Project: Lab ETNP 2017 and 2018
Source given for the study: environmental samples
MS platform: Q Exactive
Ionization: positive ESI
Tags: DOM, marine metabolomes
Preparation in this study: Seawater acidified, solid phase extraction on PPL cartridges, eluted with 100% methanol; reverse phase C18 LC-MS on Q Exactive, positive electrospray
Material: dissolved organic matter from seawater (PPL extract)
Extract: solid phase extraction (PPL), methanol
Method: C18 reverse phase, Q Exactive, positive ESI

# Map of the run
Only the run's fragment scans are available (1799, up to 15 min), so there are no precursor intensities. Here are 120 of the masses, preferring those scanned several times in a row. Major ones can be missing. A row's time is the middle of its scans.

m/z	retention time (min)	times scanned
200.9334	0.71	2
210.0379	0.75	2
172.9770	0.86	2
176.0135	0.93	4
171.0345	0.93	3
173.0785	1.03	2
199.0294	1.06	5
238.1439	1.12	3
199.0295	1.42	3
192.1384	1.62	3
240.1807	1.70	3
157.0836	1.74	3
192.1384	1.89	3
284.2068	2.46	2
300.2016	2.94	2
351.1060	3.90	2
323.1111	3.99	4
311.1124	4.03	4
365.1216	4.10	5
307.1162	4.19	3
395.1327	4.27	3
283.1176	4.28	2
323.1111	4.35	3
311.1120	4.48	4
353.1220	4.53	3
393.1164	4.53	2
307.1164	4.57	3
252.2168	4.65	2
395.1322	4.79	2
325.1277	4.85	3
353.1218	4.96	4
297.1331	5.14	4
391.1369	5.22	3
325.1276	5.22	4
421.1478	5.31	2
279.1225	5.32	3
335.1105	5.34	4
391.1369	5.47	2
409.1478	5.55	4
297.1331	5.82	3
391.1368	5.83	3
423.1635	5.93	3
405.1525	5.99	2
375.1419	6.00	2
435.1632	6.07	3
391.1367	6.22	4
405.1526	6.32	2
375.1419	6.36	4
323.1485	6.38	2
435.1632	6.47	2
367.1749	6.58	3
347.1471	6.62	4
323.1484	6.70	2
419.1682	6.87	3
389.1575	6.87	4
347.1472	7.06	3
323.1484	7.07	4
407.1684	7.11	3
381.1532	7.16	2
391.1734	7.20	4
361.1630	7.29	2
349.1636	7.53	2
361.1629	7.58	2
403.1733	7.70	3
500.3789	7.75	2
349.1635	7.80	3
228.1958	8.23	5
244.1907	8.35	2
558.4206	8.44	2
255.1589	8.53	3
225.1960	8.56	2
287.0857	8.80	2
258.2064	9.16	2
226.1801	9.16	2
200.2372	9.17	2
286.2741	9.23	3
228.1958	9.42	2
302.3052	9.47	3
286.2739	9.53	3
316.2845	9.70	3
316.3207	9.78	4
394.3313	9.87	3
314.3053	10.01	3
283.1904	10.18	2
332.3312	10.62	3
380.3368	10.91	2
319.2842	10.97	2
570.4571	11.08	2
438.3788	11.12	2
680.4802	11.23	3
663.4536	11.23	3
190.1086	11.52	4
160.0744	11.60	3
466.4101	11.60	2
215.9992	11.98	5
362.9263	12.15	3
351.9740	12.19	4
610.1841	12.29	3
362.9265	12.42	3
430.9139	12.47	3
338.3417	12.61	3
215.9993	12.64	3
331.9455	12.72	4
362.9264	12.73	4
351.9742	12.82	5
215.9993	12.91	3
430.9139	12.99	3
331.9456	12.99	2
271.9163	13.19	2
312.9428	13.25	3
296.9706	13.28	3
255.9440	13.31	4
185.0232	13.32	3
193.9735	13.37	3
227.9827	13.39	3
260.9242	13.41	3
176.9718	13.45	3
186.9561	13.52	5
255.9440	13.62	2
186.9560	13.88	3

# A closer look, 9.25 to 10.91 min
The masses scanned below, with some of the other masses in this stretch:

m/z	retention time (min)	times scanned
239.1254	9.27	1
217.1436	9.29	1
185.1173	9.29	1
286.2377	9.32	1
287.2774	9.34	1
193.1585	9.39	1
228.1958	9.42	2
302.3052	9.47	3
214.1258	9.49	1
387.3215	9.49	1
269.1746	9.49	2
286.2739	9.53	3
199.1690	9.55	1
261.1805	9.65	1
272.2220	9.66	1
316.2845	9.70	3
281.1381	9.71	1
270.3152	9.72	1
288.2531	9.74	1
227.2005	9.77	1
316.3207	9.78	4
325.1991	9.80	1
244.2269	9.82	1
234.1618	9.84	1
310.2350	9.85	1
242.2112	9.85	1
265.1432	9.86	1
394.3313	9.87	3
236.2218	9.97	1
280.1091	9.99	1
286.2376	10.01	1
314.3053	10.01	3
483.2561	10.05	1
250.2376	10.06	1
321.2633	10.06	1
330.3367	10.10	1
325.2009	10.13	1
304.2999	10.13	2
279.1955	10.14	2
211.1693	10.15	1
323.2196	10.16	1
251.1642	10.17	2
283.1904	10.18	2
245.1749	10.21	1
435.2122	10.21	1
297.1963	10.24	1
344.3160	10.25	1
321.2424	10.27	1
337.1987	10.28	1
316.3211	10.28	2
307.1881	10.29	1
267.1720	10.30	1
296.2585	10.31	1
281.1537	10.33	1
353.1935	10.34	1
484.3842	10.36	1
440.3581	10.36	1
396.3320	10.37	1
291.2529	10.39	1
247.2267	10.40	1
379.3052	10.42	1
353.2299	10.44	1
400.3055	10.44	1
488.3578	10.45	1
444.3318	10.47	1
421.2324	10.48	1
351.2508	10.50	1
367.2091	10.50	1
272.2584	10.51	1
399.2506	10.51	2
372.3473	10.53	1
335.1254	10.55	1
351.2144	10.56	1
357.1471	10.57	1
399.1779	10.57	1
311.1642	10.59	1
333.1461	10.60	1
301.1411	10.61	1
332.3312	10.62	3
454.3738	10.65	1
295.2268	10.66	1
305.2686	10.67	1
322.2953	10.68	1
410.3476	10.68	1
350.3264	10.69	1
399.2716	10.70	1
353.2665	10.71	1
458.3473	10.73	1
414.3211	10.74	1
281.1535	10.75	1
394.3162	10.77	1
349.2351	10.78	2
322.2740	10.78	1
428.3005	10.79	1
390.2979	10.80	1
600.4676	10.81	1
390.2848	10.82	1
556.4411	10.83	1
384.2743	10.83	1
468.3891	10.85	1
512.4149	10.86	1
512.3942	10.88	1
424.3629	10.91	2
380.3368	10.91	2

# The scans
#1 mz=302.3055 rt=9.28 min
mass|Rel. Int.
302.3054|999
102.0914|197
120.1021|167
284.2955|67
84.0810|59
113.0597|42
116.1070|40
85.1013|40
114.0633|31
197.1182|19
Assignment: Composition C18H40NO2+; not identified further. Confidence 1.00.
Assigned peaks: 302.3054 C18H40NO2+ precursor | 284.2955 C18H38NO+ (H2O lost) | 85.1013 C6H13+

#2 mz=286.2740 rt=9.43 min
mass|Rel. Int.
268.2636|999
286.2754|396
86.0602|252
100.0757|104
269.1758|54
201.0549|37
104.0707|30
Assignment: Likely formula C17H35NO2 ([M+H]+, ion C17H36NO2+). Confidence 0.87.
Assigned peaks: 286.2754 C17H36NO2+ precursor | 268.2636 C17H34NO+ (H2O lost) | 100.0757 C5H10NO+ | 86.0602 C4H8NO+

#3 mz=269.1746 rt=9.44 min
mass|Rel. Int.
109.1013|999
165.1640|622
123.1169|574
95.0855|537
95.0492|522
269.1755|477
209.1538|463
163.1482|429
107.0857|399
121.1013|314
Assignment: Composition C15H25O4+; not identified further. Confidence 1.00.
Assigned peaks: 269.1755 C15H25O4+ precursor | 209.1538 C13H21O2+ (C2H4O2 lost) | 165.1640 C12H21+ | 163.1482 C12H19+ | 123.1169 C9H15+ | 121.1013 C9H13+ | 109.1013 C8H13+ | 107.0857 C8H11+ | 95.0855 C7H11+ | 95.0492 C6H7O+

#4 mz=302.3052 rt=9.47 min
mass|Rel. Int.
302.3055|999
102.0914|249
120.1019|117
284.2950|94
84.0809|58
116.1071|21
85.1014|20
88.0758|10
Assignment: Composition C18H40NO2+; not identified further. Confidence 1.00.
Assigned peaks: 302.3055 C18H40NO2+ precursor | 284.2950 C18H38NO+ (H2O lost) | 85.1014 C6H13+

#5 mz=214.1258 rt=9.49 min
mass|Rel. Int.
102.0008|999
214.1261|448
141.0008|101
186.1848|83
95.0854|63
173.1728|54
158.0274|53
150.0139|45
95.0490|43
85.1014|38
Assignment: [M+H]+ of C11H19NOS: Octhilinone, CCCCCCCCn1sccc1=O. Confidence 0.91.
Assigned peaks: 214.1261 C11H20NOS+ precursor | 102.0008 C3H4NOS+ | 95.0854 C7H11+ | 95.0490 C6H7O+
Possible structures for C11H19NOS [M+H]+ (probability): Octhilinone, CCCCCCCCn1sccc1=O 91% | none of these 9%

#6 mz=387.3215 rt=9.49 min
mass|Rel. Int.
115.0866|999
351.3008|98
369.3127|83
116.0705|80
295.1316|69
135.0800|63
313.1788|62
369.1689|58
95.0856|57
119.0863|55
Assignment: Likely formula C21H42N2O4 ([M+H]+, ion C21H43N2O4+). Confidence 0.98.
Assigned peaks: 351.3008 C21H39N2O2+ (2 H2O lost) | 135.0800 C9H11O+ | 119.0863 C9H11+ | 116.0705 C5H10NO2+ | 115.0866 C5H11N2O+ | 95.0856 C7H11+
Possible structures for C21H42N2O4 [M+H]+ (probability): CCCCCCCCCCCCCC(O)CC(=O)NCCCC(N)C(=O)O (in silico) 7% | none of these 93%

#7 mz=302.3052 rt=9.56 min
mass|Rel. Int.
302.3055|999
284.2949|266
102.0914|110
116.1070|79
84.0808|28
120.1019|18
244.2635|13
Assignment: Composition C18H40NO2+; not identified further. Confidence 0.99.
Assigned peaks: 302.3055 C18H40NO2+ precursor | 284.2949 C18H38NO+ (H2O lost) | 244.2635 C15H34NO+ (C3H6O lost) | 120.1019 C5H14NO2+ | 116.1070 C6H14NO+ | 102.0914 C5H12NO+ | 84.0808 C5H10N+
Possible structures for C18H39NO2 [M+H]+ (probability): CCCCCCCCCCCCCN(CCO)CC(C)O (in silico) 8% | N-ethyl-N-(3-hydroxypropyl)tridecan-1-amine oxide, CCCCCCCCCCCCC[N+]([O-])(CC)CCCO 7% | 1-[dodecyl(2-hydroxypropyl)amino]propan-2-ol, CCCCCCCCCCCCN(CC(C)O)CC(C)O 3% | none of these 82%

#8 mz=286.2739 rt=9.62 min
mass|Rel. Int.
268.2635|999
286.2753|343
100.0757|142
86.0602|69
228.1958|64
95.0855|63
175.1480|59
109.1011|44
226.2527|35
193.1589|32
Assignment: Likely formula C17H35NO2 ([M+H]+, ion C17H36NO2+). Confidence 0.86.
Assigned peaks: 286.2753 C17H36NO2+ precursor | 268.2635 C17H34NO+ (H2O lost) | 228.1958 C13H26NO2+ (C4H10 lost) | 109.1011 C8H13+ | 100.0757 C5H10NO+ | 95.0855 C7H11+ | 86.0602 C4H8NO+

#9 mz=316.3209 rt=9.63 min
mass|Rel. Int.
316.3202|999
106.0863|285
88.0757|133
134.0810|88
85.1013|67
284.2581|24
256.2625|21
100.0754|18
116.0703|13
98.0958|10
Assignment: Composition C19H42NO2+; not identified further. Confidence 1.00.
Assigned peaks: 316.3202 C19H42NO2+ precursor | 256.2625 C16H34NO+ (C3H8O lost) | 85.1013 C6H13+

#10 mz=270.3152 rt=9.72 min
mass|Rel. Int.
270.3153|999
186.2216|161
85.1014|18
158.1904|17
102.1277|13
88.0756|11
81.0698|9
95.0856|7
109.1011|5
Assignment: Composition C18H40N+; not identified further. Confidence 1.00.
Assigned peaks: 270.3153 C18H40N+ precursor | 186.2216 C12H28N+ (C6H12 lost) | 158.1904 C10H24N+ | 102.1277 C6H16N+ | 85.1014 C6H13+

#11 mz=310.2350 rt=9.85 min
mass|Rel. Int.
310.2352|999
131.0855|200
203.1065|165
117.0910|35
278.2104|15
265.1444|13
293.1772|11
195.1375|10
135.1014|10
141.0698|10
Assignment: Likely formula C16H33NO3 ([M+Na]+, ion C16H33NNaO3+). Another ion of the same compound would help confirm this. Confidence 0.93.
Assigned peaks: 310.2352 C16H33NNaO3+ precursor | 135.1014 C6H15O3+ | 131.0855 C10H11+ | 117.0910 C6H13O2+

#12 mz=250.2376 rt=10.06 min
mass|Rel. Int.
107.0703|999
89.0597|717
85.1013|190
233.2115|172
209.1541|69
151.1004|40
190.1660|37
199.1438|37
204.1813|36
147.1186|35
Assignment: Likely formula C13H28O3 ([M+NH4]+, ion C13H32NO3+). Confidence 0.95. Class: Organooxygen compounds.
Assigned peaks: 233.2115 C13H29O3+ (NH3 lost) | 107.0703 C4H11O3+ | 85.1013 C6H13+
Possible structures for C13H28O3 [M+NH4]+ (probability): 2-(2-nonoxyethoxy)ethanol, CCCCCCCCCOCCOCCO 31% | none of these 69%

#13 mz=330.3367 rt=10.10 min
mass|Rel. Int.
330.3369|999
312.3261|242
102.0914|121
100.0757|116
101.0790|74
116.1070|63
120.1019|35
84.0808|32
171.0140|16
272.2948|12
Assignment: Composition C20H44NO2+; not identified further. Confidence 0.98.
Assigned peaks: 330.3369 C20H44NO2+ precursor | 312.3261 C20H42NO+ (H2O lost) | 272.2948 C17H38NO+ (C3H6O lost)

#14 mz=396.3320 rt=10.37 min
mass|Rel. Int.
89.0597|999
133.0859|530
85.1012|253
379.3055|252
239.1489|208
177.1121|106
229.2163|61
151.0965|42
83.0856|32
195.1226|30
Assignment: Tentatively 2-[2-[2-[2-(2-decoxyethoxy)ethoxy]ethoxy]ethoxy]ethanol, CCCCCCCCCCOCCOCCOCCOCCOCCO or a related isomer (C20H42O6, [M+NH4]+). Confidence 0.52. Class: Organooxygen compounds.
Assigned peaks: 379.3055 C20H43O6+ (NH3 lost) | 239.1489 C10H23O6+ | 177.1121 C8H17O4+ | 151.0965 C6H15O4+ | 133.0859 C6H13O3+ | 89.0597 C4H9O2+ | 85.1012 C6H13+

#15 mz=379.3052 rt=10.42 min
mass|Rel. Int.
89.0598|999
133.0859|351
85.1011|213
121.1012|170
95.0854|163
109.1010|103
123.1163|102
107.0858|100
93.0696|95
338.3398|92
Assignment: Elutes with scan 14, and together they fit one molecule, C20H42O6, as [M+NH4]+ there and [M+H]+ here. That would make the ion C20H43O6+.
Assigned peaks: 133.0859 C6H13O3+ | 123.1163 C9H15+ | 121.1012 C9H13+ | 109.1010 C8H13+ | 107.0858 C8H11+ | 95.0854 C7H11+ | 93.0696 C7H9+ | 89.0598 C4H9O2+ | 85.1011 C6H13+

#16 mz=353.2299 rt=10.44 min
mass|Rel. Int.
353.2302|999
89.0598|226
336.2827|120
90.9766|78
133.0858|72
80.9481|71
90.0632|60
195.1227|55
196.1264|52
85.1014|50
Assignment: Composition C18H34NaO5+; not identified further. Another ion of the same compound would help confirm this. Confidence 0.90.
Assigned peaks: 353.2302 C18H34NaO5+ precursor | 195.1227 C8H19O5+ | 85.1014 C6H13+

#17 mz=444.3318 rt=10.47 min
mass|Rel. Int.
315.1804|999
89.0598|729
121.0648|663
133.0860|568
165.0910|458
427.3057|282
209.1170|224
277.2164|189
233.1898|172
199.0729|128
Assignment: [M+NH4]+ of C24H42O6, probably CC(C)(C)CC(C)(C)c1ccc(OCCOCCOCCOCCOCCO)cc1. Confidence 0.76.
Assigned peaks: 427.3057 C24H43O6+ (NH3 lost) | 315.1804 C16H27O6+ | 233.1898 C16H25O+ | 209.1170 C12H17O3+ | 165.0910 C10H13O2+ | 121.0648 C8H9O+
Possible structures for C24H42O6 [M+NH4]+ (probability): CC(C)(C)CC(C)(C)c1ccc(OCCOCCOCCOCCOCCO)cc1 76% | none of these 24%

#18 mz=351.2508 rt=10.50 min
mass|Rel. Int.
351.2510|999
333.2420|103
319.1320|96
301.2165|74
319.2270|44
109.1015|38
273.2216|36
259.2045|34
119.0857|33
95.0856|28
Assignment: Tentative composition C19H36NaO4+. A better scan would help confirm this. Confidence 0.79.
Assigned peaks: 351.2510 C19H36NaO4+ precursor | 273.2216 C19H29O+ | 119.0857 C9H11+ | 109.1015 C8H13+ | 95.0856 C7H11+

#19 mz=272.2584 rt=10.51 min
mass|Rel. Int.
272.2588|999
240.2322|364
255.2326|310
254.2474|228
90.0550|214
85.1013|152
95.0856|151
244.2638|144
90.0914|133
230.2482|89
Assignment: A weak lead: NAE 14:0, C16H33NO2, [M+H]+. Confidence 0.52.
Assigned peaks: 272.2588 C16H34NO2+ precursor | 255.2326 C16H31O2+ (NH3 lost) | 254.2474 C16H32NO+ (H2O lost) | 244.2638 C15H34NO+ (CO lost) | 240.2322 C15H30NO+ (CH4O lost) | 230.2482 C14H32NO+ (C2H2O lost) | 95.0856 C7H11+ | 90.0914 C4H12NO+ | 90.0550 C3H8NO2+ | 85.1013 C6H13+

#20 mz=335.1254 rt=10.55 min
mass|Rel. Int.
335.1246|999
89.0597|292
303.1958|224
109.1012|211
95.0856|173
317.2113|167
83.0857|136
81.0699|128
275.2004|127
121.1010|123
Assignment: [M+Na]+ of C19H20O4; probably Benzyl butyl phthalate, CCCCOC(=O)c1ccccc1C(=O)OCc1ccccc1 or a near isomer. Another ion of the same compound would help confirm this. Confidence 0.87.
Assigned peaks: 335.1246 C19H20NaO4+ precursor | 121.1010 C9H13+ | 109.1012 C8H13+ | 95.0856 C7H11+ | 83.0857 C6H11+ | 81.0699 C6H9+

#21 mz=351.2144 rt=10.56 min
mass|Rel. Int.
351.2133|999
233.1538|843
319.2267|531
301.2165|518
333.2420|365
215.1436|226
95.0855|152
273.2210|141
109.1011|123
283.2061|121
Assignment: Likely formula C18H32O5 ([M+Na]+, ion C18H32NaO5+). Another ion of the same compound would help confirm this. Confidence 0.77.
Assigned peaks: 351.2133 C18H32NaO5+ precursor | 233.1538 C15H21O2+ | 215.1436 C15H19O+ | 109.1011 C8H13+ | 95.0855 C7H11+

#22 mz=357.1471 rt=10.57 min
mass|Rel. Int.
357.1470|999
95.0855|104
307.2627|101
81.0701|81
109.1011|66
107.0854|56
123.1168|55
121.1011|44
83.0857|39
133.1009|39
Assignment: Fragments with one fitting formula: 133.1009 C10H13+, 123.1168 C9H15+, 121.1011 C9H13+, 109.1011 C8H13+, 107.0854 C8H11+, 95.0855 C7H11+, 83.0857 C6H11+, 81.0701 C6H9+. No confident formula. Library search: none.

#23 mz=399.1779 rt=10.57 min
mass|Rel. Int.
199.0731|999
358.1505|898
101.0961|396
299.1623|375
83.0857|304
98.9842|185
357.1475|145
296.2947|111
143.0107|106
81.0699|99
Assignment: Tentative composition C21H28NaO6+. A better scan would help confirm this. Confidence 0.80.
Assigned peaks: 299.1623 C17H24NaO3+ | 199.0731 C11H12NaO2+ | 143.0107 C7H4NaO2+ | 101.0961 C6H13O+ | 83.0857 C6H11+ | 81.0699 C6H9+

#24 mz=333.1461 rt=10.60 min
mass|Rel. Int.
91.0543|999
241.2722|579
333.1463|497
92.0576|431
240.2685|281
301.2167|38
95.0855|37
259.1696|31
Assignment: Tentative composition C17H26KO4+. Another ion of the same compound would help confirm this.

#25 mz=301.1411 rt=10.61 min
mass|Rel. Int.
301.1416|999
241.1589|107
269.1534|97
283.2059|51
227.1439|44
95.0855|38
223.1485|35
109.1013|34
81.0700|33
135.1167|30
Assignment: Likely formula C16H22O4 ([M+Na]+, ion C16H22NaO4+). Confidence 0.86.
Assigned peaks: 301.1416 C16H22NaO4+ precursor | 227.1439 C16H19O+ | 135.1167 C10H15+ | 109.1013 C8H13+ | 95.0855 C7H11+ | 81.0700 C6H9+

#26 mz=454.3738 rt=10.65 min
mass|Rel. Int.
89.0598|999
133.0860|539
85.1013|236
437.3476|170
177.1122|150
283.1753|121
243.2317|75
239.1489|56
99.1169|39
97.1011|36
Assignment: Tentatively CCCCCCCCCCCOCCOCCOCCOCCOCCOCCO or a related isomer (C23H48O7, [M+NH4]+). Confidence 0.66. Class: Organooxygen compounds.
Assigned peaks: 437.3476 C23H49O7+ (NH3 lost) | 283.1753 C12H27O7+ | 243.2317 C15H31O2+ | 239.1489 C10H23O6+ | 177.1122 C8H17O4+ | 133.0860 C6H13O3+ | 89.0598 C4H9O2+ | 85.1013 C6H13+

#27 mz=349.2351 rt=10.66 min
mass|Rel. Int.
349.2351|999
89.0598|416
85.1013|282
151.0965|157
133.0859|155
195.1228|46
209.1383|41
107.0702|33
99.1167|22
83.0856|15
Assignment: Tentative composition C19H34NaO4+. Confidence 0.53.
Assigned peaks: 349.2351 C19H34NaO4+ precursor | 151.0965 C6H15O4+ | 107.0702 C4H11O3+ | 99.1167 C7H15+ | 85.1013 C6H13+

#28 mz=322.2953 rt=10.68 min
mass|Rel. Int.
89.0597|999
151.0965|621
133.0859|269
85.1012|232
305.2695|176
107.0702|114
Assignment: Tentatively 2-[2-(2-undecoxyethoxy)ethoxy]ethanol, CCCCCCCCCCCOCCOCCOCCO or a related isomer (C17H36O4, [M+NH4]+). Confidence 0.69. Class: Organooxygen compounds.
Assigned peaks: 305.2695 C17H37O4+ (NH3 lost) | 151.0965 C6H15O4+ | 107.0702 C4H11O3+ | 85.1012 C6H13+

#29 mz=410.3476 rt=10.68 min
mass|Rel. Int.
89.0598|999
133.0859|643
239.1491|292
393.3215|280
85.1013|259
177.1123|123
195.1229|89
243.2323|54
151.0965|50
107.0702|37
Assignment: Tentatively 2-[2-[2-[2-(2-undecoxyethoxy)ethoxy]ethoxy]ethoxy]ethanol, CCCCCCCCCCCOCCOCCOCCOCCOCCO or a related isomer (C21H44O6, [M+NH4]+). Confidence 0.66.
Assigned peaks: 393.3215 C21H45O6+ (NH3 lost) | 239.1491 C10H23O6+ | 195.1229 C8H19O5+ | 151.0965 C6H15O4+ | 85.1013 C6H13+

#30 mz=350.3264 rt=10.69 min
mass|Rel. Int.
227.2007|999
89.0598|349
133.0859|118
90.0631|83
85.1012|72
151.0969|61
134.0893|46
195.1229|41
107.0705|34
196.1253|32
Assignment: Composition C19H44NO4+; not identified further. A better scan would help confirm this.

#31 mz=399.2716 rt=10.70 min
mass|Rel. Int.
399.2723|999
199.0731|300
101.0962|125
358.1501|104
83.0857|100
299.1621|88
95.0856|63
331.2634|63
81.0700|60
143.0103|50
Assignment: Tentative composition C20H40NaO6+. Another ion of the same compound would help confirm this. Confidence 0.72.
Assigned peaks: 399.2723 C20H40NaO6+ precursor | 101.0962 C6H13O+ | 95.0856 C7H11+ | 83.0857 C6H11+ | 81.0700 C6H9+

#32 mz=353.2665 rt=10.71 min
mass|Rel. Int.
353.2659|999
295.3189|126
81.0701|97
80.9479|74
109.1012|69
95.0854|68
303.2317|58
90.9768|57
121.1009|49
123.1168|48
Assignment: Tentative composition C19H38NaO4+. A better scan would help confirm this. Confidence 0.74.
Assigned peaks: 353.2659 C19H38NaO4+ precursor | 123.1168 C9H15+ | 121.1009 C9H13+ | 109.1012 C8H13+ | 95.0854 C7H11+ | 81.0701 C6H9+

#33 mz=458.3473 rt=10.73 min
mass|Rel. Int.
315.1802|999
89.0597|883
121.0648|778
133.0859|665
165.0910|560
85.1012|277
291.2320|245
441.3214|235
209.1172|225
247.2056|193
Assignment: Likely formula C25H44O6 ([M+NH4]+, ion C25H48NO6+). Confidence 1.00.
Assigned peaks: 441.3214 C25H45O6+ (NH3 lost) | 315.1802 C16H27O6+ | 247.2056 C17H27O+ | 209.1172 C12H17O3+ | 165.0910 C10H13O2+ | 121.0648 C8H9O+ | 85.1012 C6H13+
Possible structures for C25H44O6 [M+NH4]+ (probability): CCCCCCC(C)(C)c1ccc(OCCOCCOCCOCCOCCO)cc1 28% | CCCCCCCCCc1ccc(OCCOCCOCCOCCOCCO)cc1 14% | none of these 58%

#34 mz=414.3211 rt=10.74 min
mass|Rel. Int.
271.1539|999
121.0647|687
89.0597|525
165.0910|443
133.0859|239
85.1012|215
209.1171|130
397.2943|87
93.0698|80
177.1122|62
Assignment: Likely formula C23H40O5 ([M+NH4]+, ion C23H44NO5+). Confidence 1.00.
Assigned peaks: 397.2943 C23H41O5+ (NH3 lost) | 271.1539 C14H23O5+ | 209.1171 C12H17O3+ | 165.0910 C10H13O2+ | 121.0647 C8H9O+ | 93.0698 C7H9+ | 85.1012 C6H13+

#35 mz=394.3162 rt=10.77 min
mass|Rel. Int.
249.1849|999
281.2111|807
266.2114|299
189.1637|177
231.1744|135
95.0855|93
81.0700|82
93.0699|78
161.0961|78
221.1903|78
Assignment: Composition C20H44NO6+; not identified further. A better scan would help confirm this.

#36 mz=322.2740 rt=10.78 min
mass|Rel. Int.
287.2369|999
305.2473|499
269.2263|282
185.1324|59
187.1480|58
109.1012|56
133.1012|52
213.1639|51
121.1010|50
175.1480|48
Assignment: Likely formula C20H32O2 ([M+NH4]+, ion C20H36NO2+). Confidence 0.92.
Assigned peaks: 305.2473 C20H33O2+ (NH3 lost) | 287.2369 C20H31O+ (H2O + NH3 lost) | 269.2263 C20H29+ (2 H2O + NH3 lost) | 175.1480 C13H19+ | 133.1012 C10H13+ | 121.1010 C9H13+ | 109.1012 C8H13+

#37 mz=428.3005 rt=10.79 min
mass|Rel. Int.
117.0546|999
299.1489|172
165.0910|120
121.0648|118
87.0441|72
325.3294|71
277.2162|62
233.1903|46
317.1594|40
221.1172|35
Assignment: Likely formula C23H38O6 ([M+NH4]+, ion C23H42NO6+). Confidence 0.99.
Assigned peaks: 299.1489 C15H23O6+ | 277.2162 C18H29O2+ | 233.1903 C16H25O+ | 165.0910 C10H13O2+ | 121.0648 C8H9O+ | 117.0546 C5H9O3+ | 87.0441 C4H7O2+
Possible structures for C23H38O6 [M+NH4]+ (probability): COC(=O)COCCOCCOCCOc1ccc(C(C)(C)CC(C)(C)C)cc1 (in silico) 20% | CCCCCCCCc1ccc(OCCOCCOCCOCC(=O)OC)cc1 4% | none of these 76%

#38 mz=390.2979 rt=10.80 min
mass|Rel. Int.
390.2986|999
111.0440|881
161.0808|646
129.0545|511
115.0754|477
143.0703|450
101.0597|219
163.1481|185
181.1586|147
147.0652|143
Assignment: Composition C22H41NNaO3+; not identified further. Another ion of the same compound would help confirm this. Confidence 0.93.
Assigned peaks: 390.2986 C22H41NNaO3+ precursor | 181.1586 C12H21O+ | 163.1481 C12H19+ | 143.0703 C7H11O3+ | 129.0545 C6H9O3+ | 115.0754 C6H11O2+ | 111.0440 C6H7O2+ | 101.0597 C5H9O2+

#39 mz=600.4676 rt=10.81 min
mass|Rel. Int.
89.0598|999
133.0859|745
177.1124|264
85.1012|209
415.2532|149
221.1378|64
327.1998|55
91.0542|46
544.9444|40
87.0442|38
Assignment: [M+NH4]+ of C30H62O10; probably Polidocanol, CCCCCCCCCCCCOCCOCCOCCOCCOCCOCCOCCOCCOCCO or a near isomer. Confidence 0.85. Class: Organooxygen compounds.
Assigned peaks: 415.2532 C18H39O10+ | 221.1378 C10H21O5+ | 177.1124 C8H17O4+ | 133.0859 C6H13O3+ | 91.0542 C7H7+ | 89.0598 C4H9O2+ | 85.1012 C6H13+

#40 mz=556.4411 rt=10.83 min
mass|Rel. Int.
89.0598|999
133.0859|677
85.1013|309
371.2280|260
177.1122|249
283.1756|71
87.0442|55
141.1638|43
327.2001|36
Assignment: Tentatively Octaethylene glycol monododecyl ether, CCCCCCCCCCCCOCCOCCOCCOCCOCCOCCOCCOCCO or a related isomer (C28H58O9, [M+NH4]+). Confidence 0.56.
Assigned peaks: 371.2280 C16H35O9+ | 283.1756 C12H27O7+ | 177.1122 C8H17O4+ | 141.1638 C10H21+ | 133.0859 C6H13O3+ | 89.0598 C4H9O2+ | 87.0442 C4H7O2+ | 85.1013 C6H13+

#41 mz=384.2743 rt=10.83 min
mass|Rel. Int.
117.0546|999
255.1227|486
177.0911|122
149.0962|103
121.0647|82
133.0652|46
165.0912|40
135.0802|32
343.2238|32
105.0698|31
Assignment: Likely formula C21H34O5 ([M+NH4]+, ion C21H38NO5+). Confidence 0.99.
Assigned peaks: 255.1227 C13H19O5+ | 177.0911 C11H13O2+ | 149.0962 C10H13O+ | 133.0652 C9H9O+ | 121.0647 C8H9O+ | 117.0546 C5H9O3+
Possible structures for C21H34O5 [M+NH4]+ (probability): COC(=O)COCCOCCOc1ccc(C(C)(C)CC(C)(C)C)cc1 (in silico) 17% | none of these 83%

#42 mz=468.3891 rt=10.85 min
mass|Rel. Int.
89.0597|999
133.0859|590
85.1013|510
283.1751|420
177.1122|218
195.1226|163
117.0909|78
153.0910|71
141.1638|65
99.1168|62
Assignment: Likely formula C24H50O7 ([M+NH4]+, ion C24H54NO7+). Confidence 0.81. Class: Organooxygen compounds.
Assigned peaks: 283.1751 C12H27O7+ | 195.1226 C8H19O5+ | 153.0910 C9H13O2+ | 141.1638 C10H21+ | 117.0909 C6H13O2+ | 99.1168 C7H15+ | 85.1013 C6H13+
Possible structures for C24H50O7 [M+NH4]+ (probability): Hexaethylene glycol monododecyl ether, CCCCCCCCCCCCOCCOCCOCCOCCOCCOCCO 38% | CCCCCCCCCCC(C)OCCOCCOCCOCCOCCOCCO (in silico) 5% | none of these 57%

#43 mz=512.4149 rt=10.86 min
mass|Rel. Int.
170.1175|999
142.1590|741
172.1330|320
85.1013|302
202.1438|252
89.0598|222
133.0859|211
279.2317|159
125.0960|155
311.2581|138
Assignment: Composition C26H58NO8+; not identified further. A better scan would help confirm this. Confidence 0.97.
Assigned peaks: 279.2317 C18H31O2+ | 202.1438 C10H20NO3+ | 172.1330 C9H18NO2+ | 170.1175 C9H16NO2+ | 133.0859 C6H13O3+ | 125.0960 C8H13O+ | 89.0598 C4H9O2+ | 85.1013 C6H13+

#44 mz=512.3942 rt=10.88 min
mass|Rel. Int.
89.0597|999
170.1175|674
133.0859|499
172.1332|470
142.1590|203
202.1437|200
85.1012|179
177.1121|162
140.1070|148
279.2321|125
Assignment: Tentative composition C29H54NO6+. Confidence 0.75.
Assigned peaks: 279.2321 C18H31O2+ | 202.1437 C10H20NO3+ | 172.1332 C9H18NO2+ | 170.1175 C9H16NO2+ | 142.1590 C9H20N+ | 140.1070 C8H14NO+ | 85.1012 C6H13+

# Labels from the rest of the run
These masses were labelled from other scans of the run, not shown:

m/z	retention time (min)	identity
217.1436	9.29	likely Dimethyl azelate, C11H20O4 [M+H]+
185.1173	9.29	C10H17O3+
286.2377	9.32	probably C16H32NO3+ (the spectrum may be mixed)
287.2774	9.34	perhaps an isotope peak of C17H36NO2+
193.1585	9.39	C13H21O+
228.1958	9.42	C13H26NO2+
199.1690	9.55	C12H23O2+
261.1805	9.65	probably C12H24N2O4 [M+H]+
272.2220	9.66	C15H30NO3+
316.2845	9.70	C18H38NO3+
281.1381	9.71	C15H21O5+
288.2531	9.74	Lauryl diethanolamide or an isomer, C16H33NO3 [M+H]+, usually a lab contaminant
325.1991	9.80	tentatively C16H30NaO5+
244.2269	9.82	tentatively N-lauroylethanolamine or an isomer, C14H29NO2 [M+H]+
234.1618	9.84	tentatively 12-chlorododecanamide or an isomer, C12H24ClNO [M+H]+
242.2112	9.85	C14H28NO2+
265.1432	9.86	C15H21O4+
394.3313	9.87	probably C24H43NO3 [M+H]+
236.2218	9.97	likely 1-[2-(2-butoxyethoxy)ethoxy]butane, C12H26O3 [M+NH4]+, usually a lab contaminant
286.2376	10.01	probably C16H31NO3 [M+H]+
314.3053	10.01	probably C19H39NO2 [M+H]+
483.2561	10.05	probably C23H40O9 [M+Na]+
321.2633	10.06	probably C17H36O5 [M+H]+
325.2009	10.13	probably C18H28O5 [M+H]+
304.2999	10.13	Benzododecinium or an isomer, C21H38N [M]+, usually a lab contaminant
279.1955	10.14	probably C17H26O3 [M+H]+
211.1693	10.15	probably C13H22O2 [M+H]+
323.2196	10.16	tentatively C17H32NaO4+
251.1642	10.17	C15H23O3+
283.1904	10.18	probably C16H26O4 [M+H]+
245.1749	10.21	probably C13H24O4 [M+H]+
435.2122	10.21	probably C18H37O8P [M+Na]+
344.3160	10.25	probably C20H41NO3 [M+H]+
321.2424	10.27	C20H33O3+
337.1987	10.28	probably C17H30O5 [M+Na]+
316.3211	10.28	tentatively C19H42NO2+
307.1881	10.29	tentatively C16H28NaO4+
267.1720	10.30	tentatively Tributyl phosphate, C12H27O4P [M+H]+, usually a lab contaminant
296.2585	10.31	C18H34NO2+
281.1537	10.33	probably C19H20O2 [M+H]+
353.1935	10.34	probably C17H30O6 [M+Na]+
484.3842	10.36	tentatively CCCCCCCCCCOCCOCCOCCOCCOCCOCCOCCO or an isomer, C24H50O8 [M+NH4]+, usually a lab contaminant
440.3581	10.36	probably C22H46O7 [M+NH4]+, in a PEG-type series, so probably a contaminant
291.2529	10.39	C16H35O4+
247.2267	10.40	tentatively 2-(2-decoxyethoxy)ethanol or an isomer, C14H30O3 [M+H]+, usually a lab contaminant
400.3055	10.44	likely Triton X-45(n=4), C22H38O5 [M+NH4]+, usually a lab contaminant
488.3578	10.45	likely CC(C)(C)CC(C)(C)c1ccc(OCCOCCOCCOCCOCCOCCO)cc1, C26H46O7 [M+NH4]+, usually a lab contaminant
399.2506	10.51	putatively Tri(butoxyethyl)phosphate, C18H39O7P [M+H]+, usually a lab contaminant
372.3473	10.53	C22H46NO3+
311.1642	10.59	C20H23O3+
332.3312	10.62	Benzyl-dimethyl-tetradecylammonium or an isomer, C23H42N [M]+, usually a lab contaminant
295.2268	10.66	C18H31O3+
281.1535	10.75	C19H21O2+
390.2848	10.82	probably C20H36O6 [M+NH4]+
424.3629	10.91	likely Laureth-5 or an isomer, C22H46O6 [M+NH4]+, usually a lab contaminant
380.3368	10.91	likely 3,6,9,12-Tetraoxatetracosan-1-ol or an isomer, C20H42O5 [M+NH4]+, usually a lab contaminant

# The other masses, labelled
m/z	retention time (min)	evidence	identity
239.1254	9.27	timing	probably [M+Na]+ of the molecule that gives 217.1436 (likely Dimethyl azelate)
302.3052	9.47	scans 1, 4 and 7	C18H40NO2+
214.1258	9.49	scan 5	Octhilinone, C11H19NOS [M+H]+, usually a lab contaminant
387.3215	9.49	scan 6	probably C21H42N2O4 [M+H]+
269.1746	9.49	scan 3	C15H25O4+
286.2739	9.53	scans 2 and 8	probably C17H35NO2 [M+H]+
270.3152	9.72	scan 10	C18H40N+
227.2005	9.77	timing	probably [M+H-NH3]+ of the molecule that gives 244.2269 (tentatively N-lauroylethanolamine or an isomer)
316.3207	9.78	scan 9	C19H42NO2+
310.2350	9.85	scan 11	probably C16H33NO3 [M+Na]+
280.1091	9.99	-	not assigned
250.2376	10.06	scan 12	probably C13H28O3 [M+NH4]+
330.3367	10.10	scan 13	C20H44NO2+
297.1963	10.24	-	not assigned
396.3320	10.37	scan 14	tentatively 2-[2-[2-[2-(2-decoxyethoxy)ethoxy]ethoxy]ethoxy]ethanol or an isomer, C20H42O6 [M+NH4]+, usually a lab contaminant
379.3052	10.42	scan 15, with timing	probably [M+H]+ of the molecule that gives 396.3320 (C20H42O6), usually a lab contaminant
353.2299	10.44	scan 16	probably C18H34NaO5+
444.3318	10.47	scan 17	likely CC(C)(C)CC(C)(C)c1ccc(OCCOCCOCCOCCOCCO)cc1, C24H42O6 [M+NH4]+, usually a lab contaminant
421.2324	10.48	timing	probably [M+Na]+ of the molecule that gives 399.2506 (putatively Tri(butoxyethyl)phosphate), usually a lab contaminant
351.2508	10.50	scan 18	tentatively C19H36NaO4+
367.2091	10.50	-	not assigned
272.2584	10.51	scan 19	tentatively NAE 14:0, C16H33NO2 [M+H]+
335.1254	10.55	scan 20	likely Benzyl butyl phthalate or an isomer, C19H20O4 [M+Na]+, usually a lab contaminant
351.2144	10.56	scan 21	probably C18H32O5 [M+Na]+
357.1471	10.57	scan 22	not assigned
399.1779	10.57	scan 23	tentatively C21H28NaO6+
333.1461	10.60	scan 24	tentatively C17H26KO4+
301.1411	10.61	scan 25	probably C16H22O4 [M+Na]+
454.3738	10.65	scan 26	tentatively CCCCCCCCCCCOCCOCCOCCOCCOCCOCCO or an isomer, C23H48O7 [M+NH4]+, usually a lab contaminant
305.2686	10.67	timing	probably [M+H]+ of the molecule that gives 322.2953 (tentatively 2-[2-(2-undecoxyethoxy)ethoxy]ethanol or an isomer), usually a lab contaminant
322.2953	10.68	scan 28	tentatively 2-[2-(2-undecoxyethoxy)ethoxy]ethanol or an isomer, C17H36O4 [M+NH4]+, usually a lab contaminant
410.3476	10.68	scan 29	tentatively 2-[2-[2-[2-(2-undecoxyethoxy)ethoxy]ethoxy]ethoxy]ethanol or an isomer, C21H44O6 [M+NH4]+, usually a lab contaminant
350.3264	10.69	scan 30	probably C19H44NO4+, in a PEG-type series, so probably a contaminant
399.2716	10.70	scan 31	tentatively C20H40NaO6+
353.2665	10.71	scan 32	tentatively C19H38NaO4+
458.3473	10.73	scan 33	probably C25H44O6 [M+NH4]+
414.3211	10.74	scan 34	probably C23H40O5 [M+NH4]+
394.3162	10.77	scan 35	probably C20H44NO6+
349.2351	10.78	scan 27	tentatively C19H34NaO4+
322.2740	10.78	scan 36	probably C20H32O2 [M+NH4]+
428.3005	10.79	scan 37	probably C23H38O6 [M+NH4]+
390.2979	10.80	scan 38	probably C22H41NNaO3+
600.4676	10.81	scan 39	likely Polidocanol or an isomer, C30H62O10 [M+NH4]+, usually a lab contaminant
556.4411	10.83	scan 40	tentatively Octaethylene glycol monododecyl ether or an isomer, C28H58O9 [M+NH4]+, usually a lab contaminant
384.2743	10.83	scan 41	probably C21H34O5 [M+NH4]+
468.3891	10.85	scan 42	probably C24H50O7 [M+NH4]+, in a PEG-type series, so probably a contaminant
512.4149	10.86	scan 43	probably C26H58NO8+, in a PEG-type series, so probably a contaminant
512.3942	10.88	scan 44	tentatively C29H54NO6+

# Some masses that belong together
- At 9.29 min, 2 masses probably come from one molecule, likely Dimethyl azelate (C11H20O4): 217.1436 [M+H]+ and 239.1254 [M+Na]+.
- At 9.82 min, 2 masses probably come from one molecule, tentatively N-lauroylethanolamine or an isomer (C14H29NO2): 244.2269 [M+H]+ and 227.2005 [M+H-NH3]+.
- At 10.37 min, 2 masses probably come from one molecule, tentatively 2-[2-[2-[2-(2-decoxyethoxy)ethoxy]ethoxy]ethoxy]ethanol or an isomer (C20H42O6), usually a lab contaminant: 396.3320 [M+NH4]+ and 379.3052 [M+H]+.
- At 10.51 min, 2 masses probably come from one molecule, putatively Tri(butoxyethyl)phosphate (C18H39O7P), usually a lab contaminant: 399.2506 [M+H]+ and 421.2324 [M+Na]+.
- At 10.68 min, 2 masses probably come from one molecule, tentatively 2-[2-(2-undecoxyethoxy)ethoxy]ethanol or an isomer (C17H36O4), usually a lab contaminant: 322.2953 [M+NH4]+ and 305.2686 [M+H]+.